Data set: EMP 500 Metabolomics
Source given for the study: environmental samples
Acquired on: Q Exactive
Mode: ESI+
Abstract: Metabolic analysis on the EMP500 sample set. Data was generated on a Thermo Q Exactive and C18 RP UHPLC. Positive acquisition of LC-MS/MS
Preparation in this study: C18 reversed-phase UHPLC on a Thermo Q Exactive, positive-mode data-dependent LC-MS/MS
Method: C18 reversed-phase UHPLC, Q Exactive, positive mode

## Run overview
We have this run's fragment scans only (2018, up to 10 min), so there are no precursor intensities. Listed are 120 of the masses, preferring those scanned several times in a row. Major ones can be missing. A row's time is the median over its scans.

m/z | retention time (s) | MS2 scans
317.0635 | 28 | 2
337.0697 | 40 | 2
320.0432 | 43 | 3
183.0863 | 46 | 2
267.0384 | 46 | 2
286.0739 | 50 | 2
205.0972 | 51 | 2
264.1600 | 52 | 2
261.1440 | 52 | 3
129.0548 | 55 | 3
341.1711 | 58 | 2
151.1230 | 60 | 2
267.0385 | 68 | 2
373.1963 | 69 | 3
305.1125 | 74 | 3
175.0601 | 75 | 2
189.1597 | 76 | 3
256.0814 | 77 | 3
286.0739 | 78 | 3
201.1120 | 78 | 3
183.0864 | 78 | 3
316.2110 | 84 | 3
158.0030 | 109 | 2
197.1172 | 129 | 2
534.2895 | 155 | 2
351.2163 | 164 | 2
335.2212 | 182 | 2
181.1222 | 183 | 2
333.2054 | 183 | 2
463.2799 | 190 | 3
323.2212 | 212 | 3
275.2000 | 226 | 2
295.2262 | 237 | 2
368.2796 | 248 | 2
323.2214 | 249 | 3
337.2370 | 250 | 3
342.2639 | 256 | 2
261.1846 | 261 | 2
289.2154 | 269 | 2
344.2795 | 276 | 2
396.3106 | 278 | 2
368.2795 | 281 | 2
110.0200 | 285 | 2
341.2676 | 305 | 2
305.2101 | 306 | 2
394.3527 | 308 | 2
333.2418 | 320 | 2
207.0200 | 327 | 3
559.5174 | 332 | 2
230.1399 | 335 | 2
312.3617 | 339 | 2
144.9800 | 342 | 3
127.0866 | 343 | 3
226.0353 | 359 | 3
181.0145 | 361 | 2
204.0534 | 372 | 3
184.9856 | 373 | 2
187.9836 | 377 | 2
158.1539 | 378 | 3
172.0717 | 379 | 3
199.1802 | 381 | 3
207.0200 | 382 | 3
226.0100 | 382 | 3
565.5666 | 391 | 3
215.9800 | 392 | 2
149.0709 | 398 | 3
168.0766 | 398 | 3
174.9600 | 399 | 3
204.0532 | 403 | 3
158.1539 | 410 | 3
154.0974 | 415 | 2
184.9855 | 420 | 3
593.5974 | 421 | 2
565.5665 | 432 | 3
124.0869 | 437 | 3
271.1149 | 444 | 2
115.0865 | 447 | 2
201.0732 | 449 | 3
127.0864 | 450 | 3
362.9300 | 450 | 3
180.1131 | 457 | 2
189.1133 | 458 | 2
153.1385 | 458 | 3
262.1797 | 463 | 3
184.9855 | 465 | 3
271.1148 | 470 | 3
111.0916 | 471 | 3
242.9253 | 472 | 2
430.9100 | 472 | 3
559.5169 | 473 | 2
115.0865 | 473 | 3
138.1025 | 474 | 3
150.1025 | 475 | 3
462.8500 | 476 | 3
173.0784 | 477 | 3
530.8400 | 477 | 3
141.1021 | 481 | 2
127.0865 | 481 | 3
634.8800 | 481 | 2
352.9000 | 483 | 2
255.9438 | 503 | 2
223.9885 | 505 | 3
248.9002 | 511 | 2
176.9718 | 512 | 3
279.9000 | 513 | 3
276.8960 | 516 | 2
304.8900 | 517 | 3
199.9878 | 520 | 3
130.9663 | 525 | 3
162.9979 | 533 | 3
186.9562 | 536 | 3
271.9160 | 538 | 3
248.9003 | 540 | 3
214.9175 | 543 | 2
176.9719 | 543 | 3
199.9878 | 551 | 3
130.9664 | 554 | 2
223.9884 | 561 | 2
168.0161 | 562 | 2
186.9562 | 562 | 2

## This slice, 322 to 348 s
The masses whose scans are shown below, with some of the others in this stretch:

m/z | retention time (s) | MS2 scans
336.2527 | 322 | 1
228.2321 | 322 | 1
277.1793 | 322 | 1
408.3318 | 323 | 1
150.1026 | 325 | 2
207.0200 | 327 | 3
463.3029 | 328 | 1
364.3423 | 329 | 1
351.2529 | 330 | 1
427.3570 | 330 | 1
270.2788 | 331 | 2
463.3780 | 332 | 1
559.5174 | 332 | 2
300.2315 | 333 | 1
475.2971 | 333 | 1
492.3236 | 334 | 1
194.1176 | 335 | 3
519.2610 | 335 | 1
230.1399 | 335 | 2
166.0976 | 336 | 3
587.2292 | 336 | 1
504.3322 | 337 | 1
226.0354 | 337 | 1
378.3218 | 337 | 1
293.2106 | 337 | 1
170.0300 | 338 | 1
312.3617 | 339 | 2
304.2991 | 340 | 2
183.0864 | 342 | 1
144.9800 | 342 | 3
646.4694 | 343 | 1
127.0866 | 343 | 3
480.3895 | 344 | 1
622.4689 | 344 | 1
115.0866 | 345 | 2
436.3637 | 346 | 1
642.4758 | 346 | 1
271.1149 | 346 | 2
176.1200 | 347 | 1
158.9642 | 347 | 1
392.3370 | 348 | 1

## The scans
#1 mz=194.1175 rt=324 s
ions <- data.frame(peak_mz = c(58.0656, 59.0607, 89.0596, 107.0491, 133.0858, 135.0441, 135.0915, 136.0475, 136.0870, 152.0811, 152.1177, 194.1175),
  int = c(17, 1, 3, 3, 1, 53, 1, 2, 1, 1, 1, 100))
C11H16NO2+; most likely C11H16NO2 as [M]+. No structure assigned. (p = 0.88).
Candidates for C11H16NO2 [M]+, with the chance of each:
(4-carboxyphenyl)methyl-trimethylazanium, C[N+](C)(C)Cc1ccc(C(=O)O)cc1 57%
(3-carboxyphenyl)methyl-trimethylazanium, C[N+](C)(C)Cc1cccc(C(=O)O)c1 6%
other 37%
Peak formulas, by exact mass:
194.1175 precursor
135.0441 C8H7O2+ (C3H9N lost)
107.0491 C7H7O+ (C4H9NO lost)
58.0656 C3H8N+

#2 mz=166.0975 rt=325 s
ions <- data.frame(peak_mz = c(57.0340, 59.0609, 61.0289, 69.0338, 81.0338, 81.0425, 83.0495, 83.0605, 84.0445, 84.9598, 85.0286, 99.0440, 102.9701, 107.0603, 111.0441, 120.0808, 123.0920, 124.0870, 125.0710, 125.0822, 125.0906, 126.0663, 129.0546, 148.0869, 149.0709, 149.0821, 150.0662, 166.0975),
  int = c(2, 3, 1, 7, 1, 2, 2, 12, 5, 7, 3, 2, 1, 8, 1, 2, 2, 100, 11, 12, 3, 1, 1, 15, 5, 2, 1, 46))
Ion formula C8H12N3O+; adduct and structure open. (p = 0.99).
Peak formulas, by exact mass:
166.0975 precursor
149.0709 C8H9N2O+ (NH3 lost)
148.0869 C8H10N3+ (H2O lost)
125.0710 C6H9N2O+ (C2H3N lost)
124.0870 C6H10N3+ (C2H2O lost)
107.0603 C6H7N2+ (C2H5NO lost)
84.0445 C4H6NO+ (C4H6N2 lost)
83.0605 C4H7N2+ (C4H5NO lost)
69.0338 C4H5O+ (C4H7N3 lost)

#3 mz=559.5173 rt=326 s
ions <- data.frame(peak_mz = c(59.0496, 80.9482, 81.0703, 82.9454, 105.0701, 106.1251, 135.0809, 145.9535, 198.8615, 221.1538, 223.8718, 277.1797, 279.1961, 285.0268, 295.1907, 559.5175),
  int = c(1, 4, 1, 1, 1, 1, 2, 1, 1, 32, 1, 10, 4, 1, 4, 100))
Likely inorganic or metal-containing ion. This scan alone may not settle the call. (p = 0.76)

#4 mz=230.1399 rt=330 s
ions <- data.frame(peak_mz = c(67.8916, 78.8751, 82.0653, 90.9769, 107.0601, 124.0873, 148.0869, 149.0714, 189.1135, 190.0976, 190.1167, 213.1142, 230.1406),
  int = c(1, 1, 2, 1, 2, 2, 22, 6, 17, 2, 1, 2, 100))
Ion formula C12H16N5+; adduct and structure open. (p = 1.00). Class: Diazines.
Peak formulas, by exact mass:
230.1406 precursor
213.1142 C12H13N4+ (NH3 lost)
189.1135 C10H13N4+ (C2H3N lost)
148.0869 C8H10N3+ (C4H6N2 lost)
124.0873 C6H10N3+
107.0601 C6H7N2+
82.0653 C5H8N+

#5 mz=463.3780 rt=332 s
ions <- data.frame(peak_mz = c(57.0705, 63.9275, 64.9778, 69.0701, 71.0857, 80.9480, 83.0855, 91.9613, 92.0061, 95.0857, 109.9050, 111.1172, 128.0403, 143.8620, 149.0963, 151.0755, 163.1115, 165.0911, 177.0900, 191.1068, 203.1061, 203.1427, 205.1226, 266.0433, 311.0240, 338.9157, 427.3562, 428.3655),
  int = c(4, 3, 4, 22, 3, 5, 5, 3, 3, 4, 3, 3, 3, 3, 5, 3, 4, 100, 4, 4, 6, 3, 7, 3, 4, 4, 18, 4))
Tentatively Cc1c(C)c2c(c(C)c1O)CCC(C)(CCCC(C)CCCC(C)(O)CCCC(C)(C)O)O2 or a related isomer (C29H50O4, [M+H]+). (p = 0.51). Class: Prenol lipids.
Candidates for C29H50O4 [M+H]+, with the chance of each:
Cc1c(C)c2c(c(C)c1O)CCC(C)(CCCC(C)CCCC(C)(O)CCCC(C)(C)O)O2 14%
Cc1c(C)c2c(c(C)c1O)CCC(C)(CCCC(C)CC(O)CC(C)CCCC(C)(C)O)O2 5%
other 81%
Peak formulas, by exact mass:
427.3562 C29H47O2+ (2 H2O lost)
205.1226 C13H17O2+
203.1061 C13H15O2+
165.0911 C10H13O2+
163.1115 C11H15O+
149.0963 C10H13O+
83.0855 C6H11+
69.0701 C5H9+
57.0705 C4H9+

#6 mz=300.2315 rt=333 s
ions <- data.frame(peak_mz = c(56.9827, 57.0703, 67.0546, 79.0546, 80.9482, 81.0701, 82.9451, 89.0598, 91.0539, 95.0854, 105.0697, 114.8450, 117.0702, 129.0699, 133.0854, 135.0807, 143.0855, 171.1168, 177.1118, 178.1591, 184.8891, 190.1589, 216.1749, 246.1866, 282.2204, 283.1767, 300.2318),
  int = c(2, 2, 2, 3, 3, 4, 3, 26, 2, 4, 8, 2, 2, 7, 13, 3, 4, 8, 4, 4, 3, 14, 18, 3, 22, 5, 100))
Best ion formula, uncertain: C20H30NO+. (p = 0.61).
Candidates for C20H29NO [M+H]+, with the chance of each:
C=C1C2CCC3(CCC4C5(C)CCCC4(C=NC5)C3C2)C1O 10%
other 90%
Peak formulas, by exact mass:
300.2318 precursor
282.2204 C20H28N+ (H2O lost)
246.1866 C16H24NO+ (C4H6 lost)
216.1749 C15H22N+ (C5H8O lost)
190.1589 C13H20N+
178.1591 C12H20N+
171.1168 C13H15+
143.0855 C11H11+
135.0807 C9H11O+
129.0699 C10H9+
117.0702 C9H9+
105.0697 C8H9+
95.0854 C7H11+
91.0539 C7H7+
81.0701 C6H9+
79.0546 C6H7+
67.0546 C5H7+
57.0703 C4H9+

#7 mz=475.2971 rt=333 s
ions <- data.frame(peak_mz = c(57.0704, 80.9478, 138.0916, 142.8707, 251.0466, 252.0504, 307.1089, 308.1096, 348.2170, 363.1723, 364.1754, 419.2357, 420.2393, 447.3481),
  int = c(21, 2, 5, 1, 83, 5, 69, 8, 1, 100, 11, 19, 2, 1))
C28H44O4P+; most likely C28H43O4P as [M+H]+. No structure assigned. (p = 0.90). Class: Organic phosphoric acids and derivatives.
Peak formulas, by exact mass:
419.2357 C24H36O4P+ (C4H8 lost)
363.1723 C20H28O4P+
307.1089 C16H20O4P+
251.0466 C12H12O4P+
57.0704 C4H9+

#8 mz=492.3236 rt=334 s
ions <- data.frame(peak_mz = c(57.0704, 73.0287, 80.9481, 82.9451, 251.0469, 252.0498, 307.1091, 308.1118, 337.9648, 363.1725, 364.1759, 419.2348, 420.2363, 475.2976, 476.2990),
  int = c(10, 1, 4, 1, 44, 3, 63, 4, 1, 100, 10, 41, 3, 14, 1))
Elutes with scan 7, and the two masses fit one molecule, C28H43O4P, as [M+H]+ there and [M+NH4]+ here. [M+NH4]+ of C28H43O4P; best candidate, uncertain: bis(2,4-ditert-butylphenyl) hydrogen phosphate, CC(C)(C)c1ccc(OP(=O)(O)Oc2ccc(C(C)(C)C)cc2C(C)(C)C)c(C(C)(C)C)c1. (p = 0.64). Class: Organic phosphoric acids and derivatives.
Candidates for C28H43O4P [M+NH4]+, with the chance of each:
bis(2,4-ditert-butylphenyl) hydrogen phosphate, CC(C)(C)c1ccc(OP(=O)(O)Oc2ccc(C(C)(C)C)cc2C(C)(C)C)c(C(C)(C)C)c1 64%
bis(2,6-ditert-butylphenyl) hydrogen phosphate, CC(C)(C)c1cccc(C(C)(C)C)c1OP(=O)(O)Oc1c(C(C)(C)C)cccc1C(C)(C)C 4%
bis(3,5-ditert-butylphenyl) hydrogen phosphate, CC(C)(C)c1cc(OP(=O)(O)Oc2cc(C(C)(C)C)cc(C(C)(C)C)c2)cc(C(C)(C)C)c1 3%
other 29%
Peak formulas, by exact mass:
475.2976 C28H44O4P+ (NH3 lost)
419.2348 C24H36O4P+ (C4H11N lost)
363.1725 C20H28O4P+
307.1091 C16H20O4P+
251.0469 C12H12O4P+
57.0704 C4H9+

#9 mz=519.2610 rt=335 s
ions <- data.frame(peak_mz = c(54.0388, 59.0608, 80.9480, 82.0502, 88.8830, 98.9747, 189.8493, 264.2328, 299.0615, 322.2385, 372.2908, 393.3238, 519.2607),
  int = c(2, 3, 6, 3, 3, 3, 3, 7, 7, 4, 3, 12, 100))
Elutes with scan 8, and the two masses fit one molecule, C28H43O4P, as [M+NH4]+ there and [M+2Na-H]+ here. Without that clue: Best ion formula, uncertain: C24H40N4NaO5S+. This ion alone may not settle the call.

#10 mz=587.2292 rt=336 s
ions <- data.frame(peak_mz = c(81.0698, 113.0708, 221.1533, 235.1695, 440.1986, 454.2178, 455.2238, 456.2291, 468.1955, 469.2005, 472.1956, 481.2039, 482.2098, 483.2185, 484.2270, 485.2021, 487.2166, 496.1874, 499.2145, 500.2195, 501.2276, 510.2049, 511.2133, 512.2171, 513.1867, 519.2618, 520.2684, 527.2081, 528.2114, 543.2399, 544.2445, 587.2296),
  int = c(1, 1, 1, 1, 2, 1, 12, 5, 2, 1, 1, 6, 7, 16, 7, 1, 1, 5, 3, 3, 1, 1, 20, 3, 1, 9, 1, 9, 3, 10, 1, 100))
C35H31N4O5+; most likely C35H30N4O5 as [M+H]+. No structure assigned. (p = 0.73). Class: Tetrapyrroles and derivatives.
Candidates for C35H30N4O5 [M+H]+, with the chance of each:
C=CC1=C(C)c2cc3[nH]c(c(C=CC(=O)O)c3C)c3c4nc(cc5[nH]c(cc1n2)c(C)c5C=C)C(C)=C4C(=O)C3C(=O)OC 44%
other 56%
Peak formulas, by exact mass:
587.2296 precursor
543.2399 C34H31N4O3+ (CO2 lost)
527.2081 C33H27N4O3+ (C2H4O2 lost)
511.2133 C33H27N4O2+ (C2H4O3 lost)
499.2145 C32H27N4O2+ (C3H4O3 lost)
496.1874 C29H26N3O5+ (C6H5N lost)
484.2270 C34H30NO2+
468.1955 C33H26NO2+
454.2178 C33H28NO+

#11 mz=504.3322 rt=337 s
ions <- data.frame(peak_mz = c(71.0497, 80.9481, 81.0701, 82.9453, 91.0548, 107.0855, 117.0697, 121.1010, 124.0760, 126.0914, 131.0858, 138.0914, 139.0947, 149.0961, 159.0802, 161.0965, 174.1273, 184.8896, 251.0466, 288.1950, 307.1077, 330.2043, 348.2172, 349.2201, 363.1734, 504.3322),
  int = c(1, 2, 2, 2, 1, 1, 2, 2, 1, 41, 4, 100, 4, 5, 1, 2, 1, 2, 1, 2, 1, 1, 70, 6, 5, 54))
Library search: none. Tentative formulas, best first: C29H46NO6+ 0.62. Under C29H46NO6+: assigned ions: 348.2172 C20H30NO4+, 149.0961 C10H13O+, 138.0914 C8H12NO+, 131.0858 C10H11+, 126.0914 C7H12NO+.

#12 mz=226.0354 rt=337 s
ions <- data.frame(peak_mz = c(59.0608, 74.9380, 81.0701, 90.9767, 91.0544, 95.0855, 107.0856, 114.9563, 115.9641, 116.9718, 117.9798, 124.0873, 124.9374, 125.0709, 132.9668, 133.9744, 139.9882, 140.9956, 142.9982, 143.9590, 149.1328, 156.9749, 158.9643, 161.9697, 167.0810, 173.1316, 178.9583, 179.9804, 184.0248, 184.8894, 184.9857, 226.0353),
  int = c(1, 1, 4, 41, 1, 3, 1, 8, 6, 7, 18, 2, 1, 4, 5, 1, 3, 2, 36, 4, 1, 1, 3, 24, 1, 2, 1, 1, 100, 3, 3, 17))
Likely inorganic or metal-containing ion. This scan alone may not settle the call. (p = 0.77)

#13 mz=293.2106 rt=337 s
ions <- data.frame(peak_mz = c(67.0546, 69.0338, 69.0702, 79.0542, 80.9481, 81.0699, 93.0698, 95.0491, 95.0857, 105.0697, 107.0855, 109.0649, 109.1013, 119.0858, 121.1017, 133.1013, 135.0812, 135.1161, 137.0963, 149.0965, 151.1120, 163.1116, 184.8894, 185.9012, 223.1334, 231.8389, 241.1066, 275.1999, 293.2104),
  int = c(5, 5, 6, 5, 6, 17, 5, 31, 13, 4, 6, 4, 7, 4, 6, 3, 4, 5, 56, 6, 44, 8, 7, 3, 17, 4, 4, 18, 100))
Ion formula C18H29O3+; adduct and structure open. (p = 1.00).
Peak formulas, by exact mass:
293.2104 precursor
275.1999 C18H27O2+ (H2O lost)
223.1334 C13H19O3+ (C5H10 lost)
163.1116 C11H15O+
151.1120 C10H15O+
149.0965 C10H13O+
137.0963 C9H13O+
135.1161 C10H15+
135.0812 C9H11O+
133.1013 C10H13+
121.1017 C9H13+
119.0858 C9H11+
109.1013 C8H13+
109.0649 C7H9O+
107.0855 C8H11+
105.0697 C8H9+
95.0857 C7H11+
95.0491 C6H7O+
93.0698 C7H9+
81.0699 C6H9+
79.0542 C6H7+
69.0702 C5H9+
69.0338 C4H5O+
67.0546 C5H7+

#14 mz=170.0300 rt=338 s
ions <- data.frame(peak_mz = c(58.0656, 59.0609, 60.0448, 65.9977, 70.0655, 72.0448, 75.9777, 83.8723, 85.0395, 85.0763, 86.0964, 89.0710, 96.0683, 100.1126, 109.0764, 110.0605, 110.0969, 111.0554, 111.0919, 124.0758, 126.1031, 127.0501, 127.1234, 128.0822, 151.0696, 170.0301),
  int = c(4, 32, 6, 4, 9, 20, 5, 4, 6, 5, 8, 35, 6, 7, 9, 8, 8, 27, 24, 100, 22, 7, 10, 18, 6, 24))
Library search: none. No confident formula.

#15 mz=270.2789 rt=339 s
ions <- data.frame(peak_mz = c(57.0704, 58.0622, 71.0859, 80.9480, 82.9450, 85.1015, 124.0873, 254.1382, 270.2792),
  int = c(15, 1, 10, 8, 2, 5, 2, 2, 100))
Ion formula C17H36NO+; adduct and structure open. (p = 0.99).
Peak formulas, by exact mass:
270.2792 precursor
85.1015 C6H13+
71.0859 C5H11+
57.0704 C4H9+

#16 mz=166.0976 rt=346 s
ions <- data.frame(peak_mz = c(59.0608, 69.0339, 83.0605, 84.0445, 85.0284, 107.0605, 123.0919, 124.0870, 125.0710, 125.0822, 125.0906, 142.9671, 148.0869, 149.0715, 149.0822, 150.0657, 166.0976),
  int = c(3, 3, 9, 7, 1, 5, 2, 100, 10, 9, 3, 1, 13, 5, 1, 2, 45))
C8H12N3O+; most likely C8H11N3O as [M+H]+. No structure assigned. (p = 0.88).
Candidates for C8H11N3O [M+H]+, with the chance of each:
N-(2,5-dimethylpyrimidin-4-yl)acetamide, CC(=O)Nc1nc(C)ncc1C (in silico) 9%
CC(=O)Nc1cnc(C)nc1C (in silico) 4%
CC(=O)Nc1nc(C)cnc1C (in silico) 4%
other 83%
Peak formulas, by exact mass:
166.0976 precursor
149.0715 C8H9N2O+ (NH3 lost)
148.0869 C8H10N3+ (H2O lost)
125.0710 C6H9N2O+ (C2H3N lost)
124.0870 C6H10N3+ (C2H2O lost)
107.0605 C6H7N2+ (C2H5NO lost)
84.0445 C4H6NO+ (C4H6N2 lost)
83.0605 C4H7N2+ (C4H5NO lost)

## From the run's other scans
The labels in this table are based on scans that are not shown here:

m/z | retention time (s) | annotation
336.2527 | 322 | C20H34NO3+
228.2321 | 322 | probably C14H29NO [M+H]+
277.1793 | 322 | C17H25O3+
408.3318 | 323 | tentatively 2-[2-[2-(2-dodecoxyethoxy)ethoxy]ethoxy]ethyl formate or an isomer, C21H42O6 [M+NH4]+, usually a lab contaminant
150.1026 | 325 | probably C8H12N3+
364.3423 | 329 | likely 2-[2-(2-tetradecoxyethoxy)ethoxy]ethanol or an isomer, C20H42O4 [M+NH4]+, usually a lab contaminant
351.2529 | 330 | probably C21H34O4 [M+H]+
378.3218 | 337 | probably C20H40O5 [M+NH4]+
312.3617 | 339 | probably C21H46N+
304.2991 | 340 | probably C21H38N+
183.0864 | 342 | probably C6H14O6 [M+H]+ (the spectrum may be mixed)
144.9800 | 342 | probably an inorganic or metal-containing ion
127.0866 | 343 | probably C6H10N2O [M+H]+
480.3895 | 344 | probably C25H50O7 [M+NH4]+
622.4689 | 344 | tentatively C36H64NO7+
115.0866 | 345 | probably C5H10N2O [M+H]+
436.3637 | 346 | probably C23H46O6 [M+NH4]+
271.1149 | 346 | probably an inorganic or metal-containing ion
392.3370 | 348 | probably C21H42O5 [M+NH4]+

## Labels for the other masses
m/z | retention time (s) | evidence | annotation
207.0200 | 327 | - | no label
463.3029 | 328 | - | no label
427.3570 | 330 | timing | probably [M+H-2H2O]+ of the molecule that gives 463.3780 (C29H50O4)
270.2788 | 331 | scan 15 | C17H36NO+
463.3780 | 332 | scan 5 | tentatively Cc1c(C)c2c(c(C)c1O)CCC(C)(CCCC(C)CCCC(C)(O)CCCC(C)(C)O)O2 or an isomer, C29H50O4 [M+H]+
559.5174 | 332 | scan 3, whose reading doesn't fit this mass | no label
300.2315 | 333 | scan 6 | tentatively C20H30NO+
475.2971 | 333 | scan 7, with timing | probably [M+H]+ of the molecule that gives 492.3236 (C28H43O4P), usually a lab contaminant
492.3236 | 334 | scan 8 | tentatively bis(2,4-ditert-butylphenyl) hydrogen phosphate, C28H43O4P [M+NH4]+, usually a lab contaminant
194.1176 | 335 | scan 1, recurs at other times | probably C11H16NO2 [M]+ (perhaps background, or a peak's tail)
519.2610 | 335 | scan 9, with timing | tentatively C24H40N4NaO5S+, though it may just be [M+2Na-H]+ of the molecule that gives 492.3236 (C28H43O4P), usually a lab contaminant
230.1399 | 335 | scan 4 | C12H16N5+
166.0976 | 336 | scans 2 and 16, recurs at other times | probably C8H11N3O [M+H]+ (perhaps background, or a peak's tail)
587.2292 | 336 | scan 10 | probably C35H30N4O5 [M+H]+
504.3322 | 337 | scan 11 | no label
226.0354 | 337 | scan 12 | probably an inorganic or metal-containing ion
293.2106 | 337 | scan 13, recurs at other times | C18H29O3+ (perhaps background, or a peak's tail)
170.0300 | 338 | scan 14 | no label
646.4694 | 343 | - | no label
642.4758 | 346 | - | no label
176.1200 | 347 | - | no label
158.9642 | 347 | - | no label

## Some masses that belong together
- At 332 s, 2 masses probably come from one molecule, tentatively Cc1c(C)c2c(c(C)c1O)CCC(C)(CCCC(C)CCCC(C)(O)CCCC(C)(C)O)O2 or an isomer (C29H50O4): 463.3780 [M+H]+ and 427.3570 [M+H-2H2O]+.
- At 334 s, 2 masses probably come from one molecule, tentatively bis(2,4-ditert-butylphenyl) hydrogen phosphate (C28H43O4P), usually a lab contaminant: 492.3236 [M+NH4]+ and 475.2971 [M+H]+.